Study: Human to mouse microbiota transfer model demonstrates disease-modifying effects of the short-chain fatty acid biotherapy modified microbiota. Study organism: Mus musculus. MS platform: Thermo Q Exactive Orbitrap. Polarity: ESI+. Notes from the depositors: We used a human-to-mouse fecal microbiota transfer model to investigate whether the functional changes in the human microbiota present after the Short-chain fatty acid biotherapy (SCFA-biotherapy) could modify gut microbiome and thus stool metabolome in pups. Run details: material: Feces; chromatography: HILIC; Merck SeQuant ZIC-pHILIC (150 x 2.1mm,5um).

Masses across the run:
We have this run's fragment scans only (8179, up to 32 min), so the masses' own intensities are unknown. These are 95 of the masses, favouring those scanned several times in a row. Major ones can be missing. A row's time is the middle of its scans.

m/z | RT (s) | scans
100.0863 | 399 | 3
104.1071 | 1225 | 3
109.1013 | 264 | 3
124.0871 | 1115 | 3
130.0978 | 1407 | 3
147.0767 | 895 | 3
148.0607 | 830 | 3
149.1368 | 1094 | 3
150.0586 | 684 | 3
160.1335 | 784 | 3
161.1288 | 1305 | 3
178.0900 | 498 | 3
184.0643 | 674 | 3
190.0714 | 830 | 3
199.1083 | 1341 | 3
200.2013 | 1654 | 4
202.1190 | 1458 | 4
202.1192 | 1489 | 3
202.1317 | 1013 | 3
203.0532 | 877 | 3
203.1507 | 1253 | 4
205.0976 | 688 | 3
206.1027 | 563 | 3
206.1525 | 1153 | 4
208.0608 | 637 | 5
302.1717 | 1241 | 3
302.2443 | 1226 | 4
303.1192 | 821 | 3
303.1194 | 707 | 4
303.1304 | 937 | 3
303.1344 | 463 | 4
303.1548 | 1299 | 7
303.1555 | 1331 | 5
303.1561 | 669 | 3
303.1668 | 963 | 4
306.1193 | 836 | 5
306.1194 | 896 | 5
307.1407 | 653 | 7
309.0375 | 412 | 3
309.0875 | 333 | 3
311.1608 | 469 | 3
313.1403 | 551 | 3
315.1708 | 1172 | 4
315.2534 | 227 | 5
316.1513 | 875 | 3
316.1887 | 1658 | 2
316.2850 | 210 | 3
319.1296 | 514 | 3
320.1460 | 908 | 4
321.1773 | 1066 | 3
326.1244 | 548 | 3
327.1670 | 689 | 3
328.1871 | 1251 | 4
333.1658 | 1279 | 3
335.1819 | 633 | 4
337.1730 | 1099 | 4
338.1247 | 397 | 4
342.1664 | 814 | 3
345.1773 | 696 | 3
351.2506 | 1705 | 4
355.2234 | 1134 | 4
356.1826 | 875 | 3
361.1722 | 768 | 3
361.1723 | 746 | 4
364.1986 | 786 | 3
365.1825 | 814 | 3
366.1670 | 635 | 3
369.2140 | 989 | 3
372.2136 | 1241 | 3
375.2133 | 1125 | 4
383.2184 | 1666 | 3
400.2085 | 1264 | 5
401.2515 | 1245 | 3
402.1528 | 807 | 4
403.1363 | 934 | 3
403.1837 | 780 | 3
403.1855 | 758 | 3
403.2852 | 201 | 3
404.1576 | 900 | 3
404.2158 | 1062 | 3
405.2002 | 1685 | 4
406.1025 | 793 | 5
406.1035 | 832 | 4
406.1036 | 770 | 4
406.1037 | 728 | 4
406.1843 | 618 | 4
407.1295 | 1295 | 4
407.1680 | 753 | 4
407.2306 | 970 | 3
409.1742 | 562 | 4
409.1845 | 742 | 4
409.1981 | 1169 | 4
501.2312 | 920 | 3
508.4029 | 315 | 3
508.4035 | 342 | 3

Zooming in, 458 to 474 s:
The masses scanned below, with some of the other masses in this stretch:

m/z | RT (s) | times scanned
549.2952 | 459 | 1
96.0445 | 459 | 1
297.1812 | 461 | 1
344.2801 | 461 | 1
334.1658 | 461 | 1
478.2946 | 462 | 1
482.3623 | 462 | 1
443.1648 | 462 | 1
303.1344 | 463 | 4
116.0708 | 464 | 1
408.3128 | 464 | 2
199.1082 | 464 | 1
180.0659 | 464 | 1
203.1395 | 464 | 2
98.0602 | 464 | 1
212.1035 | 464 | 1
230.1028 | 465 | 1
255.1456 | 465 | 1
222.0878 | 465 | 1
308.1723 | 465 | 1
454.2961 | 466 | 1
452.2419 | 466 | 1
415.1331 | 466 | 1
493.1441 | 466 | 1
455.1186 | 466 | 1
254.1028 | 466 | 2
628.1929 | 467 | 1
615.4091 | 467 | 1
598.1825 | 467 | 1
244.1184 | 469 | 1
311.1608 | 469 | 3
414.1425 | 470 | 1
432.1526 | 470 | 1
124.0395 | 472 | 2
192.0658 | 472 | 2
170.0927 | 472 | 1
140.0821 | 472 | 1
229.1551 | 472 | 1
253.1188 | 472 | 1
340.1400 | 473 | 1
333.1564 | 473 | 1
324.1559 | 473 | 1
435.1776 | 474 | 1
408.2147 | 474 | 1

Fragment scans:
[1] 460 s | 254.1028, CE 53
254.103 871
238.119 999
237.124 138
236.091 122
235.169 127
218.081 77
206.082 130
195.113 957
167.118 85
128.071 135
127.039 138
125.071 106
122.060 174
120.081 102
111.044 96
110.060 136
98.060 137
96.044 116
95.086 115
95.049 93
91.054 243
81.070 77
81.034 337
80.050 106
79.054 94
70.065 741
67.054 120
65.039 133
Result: Tentative composition C12H16NO5+. Confidence 0.63.
Fragment ions:
  65.039: C5H5+
  67.054: C5H7+
  70.065: C4H8N+
  79.054: C6H7+
  80.050: C5H6N+
  81.034: C5H5O+
  81.070: C6H9+
  91.054: C7H7+
  95.049: C6H7O+
  95.086: C7H11+
  96.044: C5H6NO+
  98.060: C5H8NO+
  110.060: C6H8NO+
  111.044: C6H7O2+
  120.081: C8H10N+
  122.060: C7H8NO+
  127.039: C6H7O3+
  128.071: C6H10NO2+
  206.082: C11H12NO3+ (CH4O2 lost)
  218.081: C12H12NO3+ (2 H2O lost)
  236.091: C12H14NO4+ (H2O lost)
  254.103: C12H16NO5+ precursor

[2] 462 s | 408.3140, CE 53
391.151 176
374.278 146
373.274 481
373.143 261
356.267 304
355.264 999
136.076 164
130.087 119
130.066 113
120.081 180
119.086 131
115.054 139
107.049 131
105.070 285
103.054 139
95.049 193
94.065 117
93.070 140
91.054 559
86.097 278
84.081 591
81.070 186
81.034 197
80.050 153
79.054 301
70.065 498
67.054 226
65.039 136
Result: Low-mass fragments fit 136.076 C8H10NO+, 130.087 C6H12NO2+, 130.066 C9H8N+, 120.081 C8H10N+, 119.086 C9H11+, 115.054 C9H7+, 107.049 C7H7O+, 105.070 C8H9+, 103.054 C8H7+, 95.049 C6H7O+, 94.065 C6H8N+, 93.070 C7H9+, 91.054 C7H7+, 86.097 C5H12N+, 84.081 C5H10N+, 81.070 C6H9+, 81.034 C5H5O+, 80.050 C5H6N+, 79.054 C6H7+, 70.065 C4H8N+, 67.054 C5H7+, 65.039 C5H5+.

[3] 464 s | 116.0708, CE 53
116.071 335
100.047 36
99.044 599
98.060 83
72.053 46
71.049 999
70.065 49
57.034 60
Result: The ion is C5H10NO2+. Confidence 1.00.
Fragment ions:
  57.034: C3H5O+ (C2H5NO lost)
  70.065: C4H8N+ (CH2O2 lost)
  71.049: C4H7O+ (CH3NO lost)
  98.060: C5H8NO+ (H2O lost)
  99.044: C5H7O2+ (NH3 lost)
  116.071: C5H10NO2+ precursor

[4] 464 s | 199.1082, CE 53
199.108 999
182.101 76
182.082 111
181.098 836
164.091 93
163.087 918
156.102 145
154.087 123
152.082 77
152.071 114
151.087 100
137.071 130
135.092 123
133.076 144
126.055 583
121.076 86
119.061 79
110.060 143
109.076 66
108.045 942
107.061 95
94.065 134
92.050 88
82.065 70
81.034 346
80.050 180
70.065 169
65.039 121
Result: C9H15N2O3+; most likely C9H14N2O3 as [M+H]+. No structure assigned. Confidence 0.92.
Ranked candidates for C9H14N2O3 [M+H]+:
  OCc1cccc(NCC(O)CO)n1 (in silico), p=0.13
  OCc1cccc(NC(CO)CO)n1 (in silico), p=0.05
  OCCc1cnc(CCO)c(CO)n1 (in silico), p=0.03
  other, p=0.79
Fragment ions:
  65.039: C5H5+
  70.065: C4H8N+
  80.050: C5H6N+
  81.034: C5H5O+
  82.065: C5H8N+
  92.050: C6H6N+
  94.065: C6H8N+
  107.061: C6H7N2+ (C3H8O3 lost)
  108.045: C6H6NO+ (C3H9NO2 lost)
  109.076: C6H9N2+ (C3H6O3 lost)
  110.060: C6H8NO+ (C3H7NO2 lost)
  119.061: C7H7N2+
  121.076: C7H9N2+ (C2H6O3 lost)
  126.055: C6H8NO2+ (C3H7NO lost)
  133.076: C8H9N2+
  135.092: C8H11N2+ (CH2O2 + H2O lost)
  137.071: C7H9N2O+ (C2H6O2 lost)
  151.087: C8H11N2O+ (CH4O2 lost)
  152.071: C8H10NO2+ (CH5NO lost)
  154.087: C8H12NO2+ (CH3NO lost)
  156.102: C8H14NO2+ (HNCO lost)
  163.087: C9H11N2O+ (2 H2O lost)
  181.098: C9H13N2O2+ (H2O lost)
  182.082: C9H12NO3+ (NH3 lost)
  199.108: C9H15N2O3+ precursor

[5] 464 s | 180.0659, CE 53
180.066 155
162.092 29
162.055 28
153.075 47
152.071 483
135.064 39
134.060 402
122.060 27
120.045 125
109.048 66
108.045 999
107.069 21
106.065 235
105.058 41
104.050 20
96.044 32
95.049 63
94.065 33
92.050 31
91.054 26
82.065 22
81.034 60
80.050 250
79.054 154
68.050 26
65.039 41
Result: The ion is C9H10NO3+. Confidence 1.00.
Fragment ions:
  65.039: C5H5+
  79.054: C6H7+
  80.050: C5H6N+
  81.034: C5H5O+ (C4H5NO2 lost)
  95.049: C6H7O+ (C3H3NO2 lost)
  106.065: C7H8N+ (C2H2O3 lost)
  108.045: C6H6NO+ (C3H4O2 lost)
  120.045: C7H6NO+ (C2H4O2 lost)
  134.060: C8H8NO+ (CH2O2 lost)
  152.071: C8H10NO2+ (CO lost)
  180.066: C9H10NO3+ precursor

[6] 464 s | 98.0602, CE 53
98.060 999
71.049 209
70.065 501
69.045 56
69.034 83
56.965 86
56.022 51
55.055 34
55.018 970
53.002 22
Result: The ion is C5H8NO+. Confidence 0.99.
Fragment ions:
  55.018: C3H3O+ (C2H5N lost)
  69.034: C4H5O+ (CH3N lost)
  70.065: C4H8N+ (CO lost)
  71.049: C4H7O+ (HCN lost)
  98.060: C5H8NO+ precursor

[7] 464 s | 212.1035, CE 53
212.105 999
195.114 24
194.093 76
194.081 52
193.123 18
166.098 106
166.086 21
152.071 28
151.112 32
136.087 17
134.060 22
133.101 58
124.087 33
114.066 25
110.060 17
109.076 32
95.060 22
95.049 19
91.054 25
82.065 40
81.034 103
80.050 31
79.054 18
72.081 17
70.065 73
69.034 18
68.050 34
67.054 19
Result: The ion is C9H14N3O3+. Confidence 0.91.
Fragment ions:
  67.054: C5H7+
  68.050: C4H6N+
  69.034: C4H5O+
  70.065: C4H8N+
  72.081: C4H10N+
  79.054: C6H7+
  80.050: C5H6N+
  81.034: C5H5O+
  82.065: C5H8N+
  91.054: C7H7+
  95.049: C6H7O+
  95.060: C5H7N2+
  109.076: C6H9N2+
  110.060: C6H8NO+
  114.066: C4H8N3O+ (C5H6O2 lost)
  124.087: C6H10N3+ (C3H4O3 lost)
  134.060: C8H8NO+ (CH6N2O2 lost)
  136.087: C7H10N3+ (C2H4O3 lost)
  152.071: C8H10NO2+ (CH4N2O lost)
  166.098: C8H12N3O+ (CH2O2 lost)
  194.093: C9H12N3O2+ (H2O lost)
  212.105: C9H14N3O3+ precursor

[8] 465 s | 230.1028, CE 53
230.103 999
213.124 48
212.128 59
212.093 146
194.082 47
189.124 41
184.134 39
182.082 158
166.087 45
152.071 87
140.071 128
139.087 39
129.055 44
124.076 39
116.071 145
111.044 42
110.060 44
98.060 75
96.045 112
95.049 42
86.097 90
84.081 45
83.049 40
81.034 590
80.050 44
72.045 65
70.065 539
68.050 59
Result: The ion is C10H16NO5+. Confidence 0.93.
Fragment ions:
  68.050: C4H6N+
  70.065: C4H8N+
  72.045: C3H6NO+
  80.050: C5H6N+
  81.034: C5H5O+
  83.049: C5H7O+
  84.081: C5H10N+
  86.097: C5H12N+
  95.049: C6H7O+
  96.045: C5H6NO+
  98.060: C5H8NO+
  110.060: C6H8NO+
  111.044: C6H7O2+
  116.071: C5H10NO2+
  124.076: C7H10NO+
  129.055: C6H9O3+
  140.071: C7H10NO2+ (C3H6O3 lost)
  152.071: C8H10NO2+ (C2H6O3 lost)
  166.087: C9H12NO2+ (CH2O2 + H2O lost)
  182.082: C9H12NO3+ (CH4O2 lost)
  194.082: C10H12NO3+ (2 H2O lost)
  212.093: C10H14NO4+ (H2O lost)
  230.103: C10H16NO5+ precursor

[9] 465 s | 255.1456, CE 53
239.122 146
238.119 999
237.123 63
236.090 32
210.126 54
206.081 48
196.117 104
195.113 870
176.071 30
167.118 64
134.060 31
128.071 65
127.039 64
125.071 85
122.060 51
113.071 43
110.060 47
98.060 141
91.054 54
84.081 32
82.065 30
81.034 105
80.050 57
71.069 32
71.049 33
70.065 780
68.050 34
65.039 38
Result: C11H19N4O3+; most likely C11H18N4O3 as [M+H]+. No structure assigned. Confidence 0.77.
Ranked candidates for C11H18N4O3 [M+H]+:
  NC(=O)NCCCC1NC(=O)C2CCCN2C1=O (in silico), p=0.20
  other, p=0.80
Fragment ions:
  70.065: C4H8N+
  80.050: C5H6N+
  81.034: C5H5O+
  91.054: C7H7+
  98.060: C5H8NO+
  110.060: C6H8NO+
  113.071: C5H9N2O+
  122.060: C7H8NO+
  125.071: C6H9N2O+
  127.039: C6H7O3+
  128.071: C6H10NO2+
  167.118: C9H15N2O+ (C2H4N2O2 lost)
  195.113: C10H15N2O2+ (CH4N2O lost)
  238.119: C11H16N3O3+ (NH3 lost)

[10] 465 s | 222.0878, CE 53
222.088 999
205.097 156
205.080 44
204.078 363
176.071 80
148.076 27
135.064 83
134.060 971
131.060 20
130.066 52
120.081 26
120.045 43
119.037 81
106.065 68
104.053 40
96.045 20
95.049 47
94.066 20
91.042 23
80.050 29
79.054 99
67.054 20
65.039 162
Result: Tentative composition C10H12N3O3+. This spectrum alone may not be enough to confirm it. Confidence 0.83.
Fragment ions:
  65.039: C5H5+
  79.054: C6H7+
  95.049: C6H7O+
  106.065: C7H8N+
  120.045: C7H6NO+
  130.066: C9H8N+ (CH4N2O3 lost)
  134.060: C8H8NO+ (C2H4N2O2 lost)
  204.078: C10H10N3O2+ (H2O lost)
  222.088: C10H12N3O3+ precursor

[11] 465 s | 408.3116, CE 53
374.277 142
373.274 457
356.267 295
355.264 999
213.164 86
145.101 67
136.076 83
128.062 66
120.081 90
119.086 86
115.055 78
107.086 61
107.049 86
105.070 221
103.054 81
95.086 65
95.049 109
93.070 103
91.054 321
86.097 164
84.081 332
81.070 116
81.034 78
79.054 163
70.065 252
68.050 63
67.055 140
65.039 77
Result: The ion is C24H42NO4+. Confidence 1.00. Class: Steroids and steroid derivatives.
Fragment ions:
  65.039: C5H5+
  67.055: C5H7+
  79.054: C6H7+
  81.034: C5H5O+
  81.070: C6H9+
  91.054: C7H7+
  93.070: C7H9+
  95.049: C6H7O+
  95.086: C7H11+
  103.054: C8H7+
  105.070: C8H9+
  107.049: C7H7O+
  107.086: C8H11+
  115.055: C9H7+
  119.086: C9H11+
  145.101: C11H13+
  213.164: C16H21+
  355.264: C24H35O2+ (2 H2O + NH3 lost)
  373.274: C24H37O3+ (H2O + NH3 lost)

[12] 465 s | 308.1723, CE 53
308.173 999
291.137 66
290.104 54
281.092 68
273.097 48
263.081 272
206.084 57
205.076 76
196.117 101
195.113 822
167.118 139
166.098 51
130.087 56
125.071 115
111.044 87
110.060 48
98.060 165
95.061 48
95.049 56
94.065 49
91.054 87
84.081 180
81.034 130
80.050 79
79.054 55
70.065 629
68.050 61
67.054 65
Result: Low-mass fragments fit 167.118 C9H15N2O+, 166.098 C8H12N3O+, 130.087 C6H12NO2+, 125.071 C6H9N2O+, 110.060 C6H8NO+, 98.060 C5H8NO+, 95.061 C5H7N2+, 95.049 C6H7O+, 94.065 C6H8N+, 91.054 C7H7+, 84.081 C5H10N+, 81.034 C5H5O+, 80.050 C5H6N+, 79.054 C6H7+, 70.065 C4H8N+, 68.050 C4H6N+, 67.054 C5H7+. The spectrum may be mixed.

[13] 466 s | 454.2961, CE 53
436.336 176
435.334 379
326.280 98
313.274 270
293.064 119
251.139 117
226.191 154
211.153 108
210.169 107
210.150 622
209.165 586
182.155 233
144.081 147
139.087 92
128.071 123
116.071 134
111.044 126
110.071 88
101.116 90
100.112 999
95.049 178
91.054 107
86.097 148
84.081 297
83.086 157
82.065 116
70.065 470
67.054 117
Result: Low-mass fragments fit 144.081 C10H10N+, 139.087 C7H11N2O+, 128.071 C6H10NO2+, 116.071 C5H10NO2+, 111.044 C6H7O2+, 110.071 C5H8N3+, 100.112 C6H14N+, 95.049 C6H7O+, 91.054 C7H7+, 86.097 C5H12N+, 84.081 C5H10N+, 83.086 C6H11+, 82.065 C5H8N+, 70.065 C4H8N+, 67.054 C5H7+. The spectrum may be mixed.

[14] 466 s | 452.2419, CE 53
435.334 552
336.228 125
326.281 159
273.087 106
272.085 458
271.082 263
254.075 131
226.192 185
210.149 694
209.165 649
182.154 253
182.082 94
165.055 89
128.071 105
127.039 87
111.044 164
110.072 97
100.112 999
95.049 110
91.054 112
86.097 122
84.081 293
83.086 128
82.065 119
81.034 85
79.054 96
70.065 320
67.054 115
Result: Low-mass fragments fit 128.071 C6H10NO2+, 127.039 C6H7O3+, 111.044 C6H7O2+, 110.072 C5H8N3+, 100.112 C6H14N+, 95.049 C6H7O+, 91.054 C7H7+, 86.097 C5H12N+, 84.081 C5H10N+, 83.086 C6H11+, 82.065 C5H8N+, 81.034 C5H5O+, 79.054 C6H7+, 70.065 C4H8N+, 67.054 C5H7+. The spectrum may be mixed.

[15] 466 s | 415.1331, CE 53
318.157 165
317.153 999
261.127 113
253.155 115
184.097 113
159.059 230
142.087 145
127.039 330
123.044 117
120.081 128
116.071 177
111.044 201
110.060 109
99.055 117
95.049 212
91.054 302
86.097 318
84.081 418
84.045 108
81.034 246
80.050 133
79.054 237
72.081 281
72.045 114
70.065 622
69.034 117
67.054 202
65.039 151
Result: Low-mass fragments fit 142.087 C7H12NO2+, 127.039 C6H7O3+, 123.044 C7H7O2+, 120.081 C8H10N+, 116.071 C5H10NO2+, 111.044 C6H7O2+, 110.060 C6H8NO+, 99.055 C4H7N2O+, 95.049 C6H7O+, 91.054 C7H7+, 86.097 C5H12N+, 84.081 C5H10N+, 84.045 C4H6NO+, 81.034 C5H5O+, 80.050 C5H6N+, 79.054 C6H7+, 72.081 C4H10N+, 72.045 C3H6NO+, 70.065 C4H8N+, 69.034 C4H5O+, 67.054 C5H7+, 65.039 C5H5+. The spectrum may be mixed.

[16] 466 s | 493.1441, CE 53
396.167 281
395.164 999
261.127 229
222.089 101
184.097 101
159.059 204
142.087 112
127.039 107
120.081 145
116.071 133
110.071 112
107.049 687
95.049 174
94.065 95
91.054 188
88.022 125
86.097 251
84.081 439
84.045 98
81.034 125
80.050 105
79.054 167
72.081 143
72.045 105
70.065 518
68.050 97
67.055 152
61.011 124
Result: Low-mass fragments fit 142.087 C7H12NO2+, 127.039 C6H7O3+, 120.081 C8H10N+, 116.071 C5H10NO2+, 110.071 C5H8N3+, 107.049 C7H7O+, 95.049 C6H7O+, 94.065 C6H8N+, 91.054 C7H7+, 86.097 C5H12N+, 84.081 C5H10N+, 84.045 C4H6NO+, 81.034 C5H5O+, 80.050 C5H6N+, 79.054 C6H7+, 72.081 C4H10N+, 72.045 C3H6NO+, 70.065 C4H8N+, 68.050 C4H6N+, 67.055 C5H7+.

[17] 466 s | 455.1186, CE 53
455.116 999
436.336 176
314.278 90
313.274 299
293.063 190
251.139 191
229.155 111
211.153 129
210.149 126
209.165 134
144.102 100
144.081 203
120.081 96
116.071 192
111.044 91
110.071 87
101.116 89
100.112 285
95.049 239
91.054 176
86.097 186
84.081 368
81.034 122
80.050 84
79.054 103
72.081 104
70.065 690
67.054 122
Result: Low-mass fragments fit 144.102 C7H14NO2+, 144.081 C10H10N+, 120.081 C8H10N+, 116.071 C5H10NO2+, 111.044 C6H7O2+, 110.071 C5H8N3+, 100.112 C6H14N+, 95.049 C6H7O+, 91.054 C7H7+, 86.097 C5H12N+, 84.081 C5H10N+, 81.034 C5H5O+, 80.050 C5H6N+, 79.054 C6H7+, 72.081 C4H10N+, 70.065 C4H8N+, 67.054 C5H7+. The spectrum may be mixed.

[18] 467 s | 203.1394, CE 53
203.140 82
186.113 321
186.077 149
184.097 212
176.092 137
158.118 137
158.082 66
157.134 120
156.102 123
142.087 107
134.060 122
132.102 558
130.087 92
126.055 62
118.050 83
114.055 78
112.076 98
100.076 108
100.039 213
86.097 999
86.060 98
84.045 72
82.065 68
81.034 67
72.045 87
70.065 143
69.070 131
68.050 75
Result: The ion is C9H19N2O3+. Confidence 0.99.
Fragment ions:
  68.050: C4H6N+
  69.070: C5H9+
  70.065: C4H8N+
  72.045: C3H6NO+
  81.034: C5H5O+
  82.065: C5H8N+
  84.045: C4H6NO+
  86.060: C4H8NO+
  86.097: C5H12N+
  100.039: C4H6NO2+
  100.076: C5H10NO+
  112.076: C6H10NO+ (C3H9NO2 lost)
  114.055: C5H8NO2+ (C4H11NO lost)
  118.050: C4H8NO3+ (C5H11N lost)
  126.055: C6H8NO2+
  130.087: C6H12NO2+ (C3H7NO lost)
  132.102: C6H14NO2+ (C3H5NO lost)
  142.087: C7H12NO2+ (C2H7NO lost)
  156.102: C8H14NO2+ (CH5NO lost)
  157.134: C8H17N2O+ (CH2O2 lost)
  158.082: C7H12NO3+ (C2H7N lost)
  158.118: C8H16NO2+ (CH3NO lost)
  186.113: C9H16NO3+ (NH3 lost)
  203.140: C9H19N2O3+ precursor

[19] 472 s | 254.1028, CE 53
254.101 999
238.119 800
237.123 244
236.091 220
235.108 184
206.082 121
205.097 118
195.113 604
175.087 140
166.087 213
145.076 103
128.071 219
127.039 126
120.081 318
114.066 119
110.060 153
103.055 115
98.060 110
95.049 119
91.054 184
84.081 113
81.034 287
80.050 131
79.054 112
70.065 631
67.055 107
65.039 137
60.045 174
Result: Low-mass fragments fit 145.076 C9H9N2+, 128.071 C6H10NO2+, 127.039 C6H7O3+, 120.081 C8H10N+, 114.066 C4H8N3O+, 110.060 C6H8NO+, 103.055 C8H7+, 98.060 C5H8NO+, 95.049 C6H7O+, 91.054 C7H7+, 84.081 C5H10N+, 81.034 C5H5O+, 80.050 C5H6N+, 79.054 C6H7+, 70.065 C4H8N+, 67.055 C5H7+, 65.039 C5H5+, 60.045 C2H6NO+.

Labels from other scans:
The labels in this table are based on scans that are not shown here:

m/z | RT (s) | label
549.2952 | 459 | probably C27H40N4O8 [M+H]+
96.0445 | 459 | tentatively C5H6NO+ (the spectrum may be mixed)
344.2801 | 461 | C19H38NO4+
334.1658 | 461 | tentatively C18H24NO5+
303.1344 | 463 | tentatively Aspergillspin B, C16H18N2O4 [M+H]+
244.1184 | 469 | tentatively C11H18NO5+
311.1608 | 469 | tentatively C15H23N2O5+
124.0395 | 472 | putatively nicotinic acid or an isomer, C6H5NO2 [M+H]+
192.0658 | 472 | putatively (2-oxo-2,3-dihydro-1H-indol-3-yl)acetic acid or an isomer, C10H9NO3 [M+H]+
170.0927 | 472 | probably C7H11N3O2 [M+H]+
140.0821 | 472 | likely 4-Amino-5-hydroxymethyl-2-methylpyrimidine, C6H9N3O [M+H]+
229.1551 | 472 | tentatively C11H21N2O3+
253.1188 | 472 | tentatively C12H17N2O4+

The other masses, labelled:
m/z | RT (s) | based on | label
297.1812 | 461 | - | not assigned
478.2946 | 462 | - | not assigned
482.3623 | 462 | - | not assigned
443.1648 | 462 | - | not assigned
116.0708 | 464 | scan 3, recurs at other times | C5H10NO2+ (perhaps background, or a peak's tail)
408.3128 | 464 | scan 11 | C24H42NO4+
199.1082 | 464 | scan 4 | probably C9H14N2O3 [M+H]+
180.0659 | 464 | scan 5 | C9H10NO3+
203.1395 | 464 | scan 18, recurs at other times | C9H19N2O3+ (perhaps background, or a peak's tail)
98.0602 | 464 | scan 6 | C5H8NO+
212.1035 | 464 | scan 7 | C9H14N3O3+
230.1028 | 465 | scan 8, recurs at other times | C10H16NO5+ (perhaps background, or a peak's tail)
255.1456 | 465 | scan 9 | probably C11H18N4O3 [M+H]+
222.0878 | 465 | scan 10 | tentatively C10H12N3O3+
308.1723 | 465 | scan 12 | not assigned
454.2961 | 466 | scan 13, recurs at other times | not assigned (perhaps background, or a peak's tail)
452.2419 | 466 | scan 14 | not assigned
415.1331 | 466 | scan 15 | not assigned
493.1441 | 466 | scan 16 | not assigned
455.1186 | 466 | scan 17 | not assigned
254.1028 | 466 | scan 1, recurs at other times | tentatively C12H16NO5+ (perhaps background, or a peak's tail)
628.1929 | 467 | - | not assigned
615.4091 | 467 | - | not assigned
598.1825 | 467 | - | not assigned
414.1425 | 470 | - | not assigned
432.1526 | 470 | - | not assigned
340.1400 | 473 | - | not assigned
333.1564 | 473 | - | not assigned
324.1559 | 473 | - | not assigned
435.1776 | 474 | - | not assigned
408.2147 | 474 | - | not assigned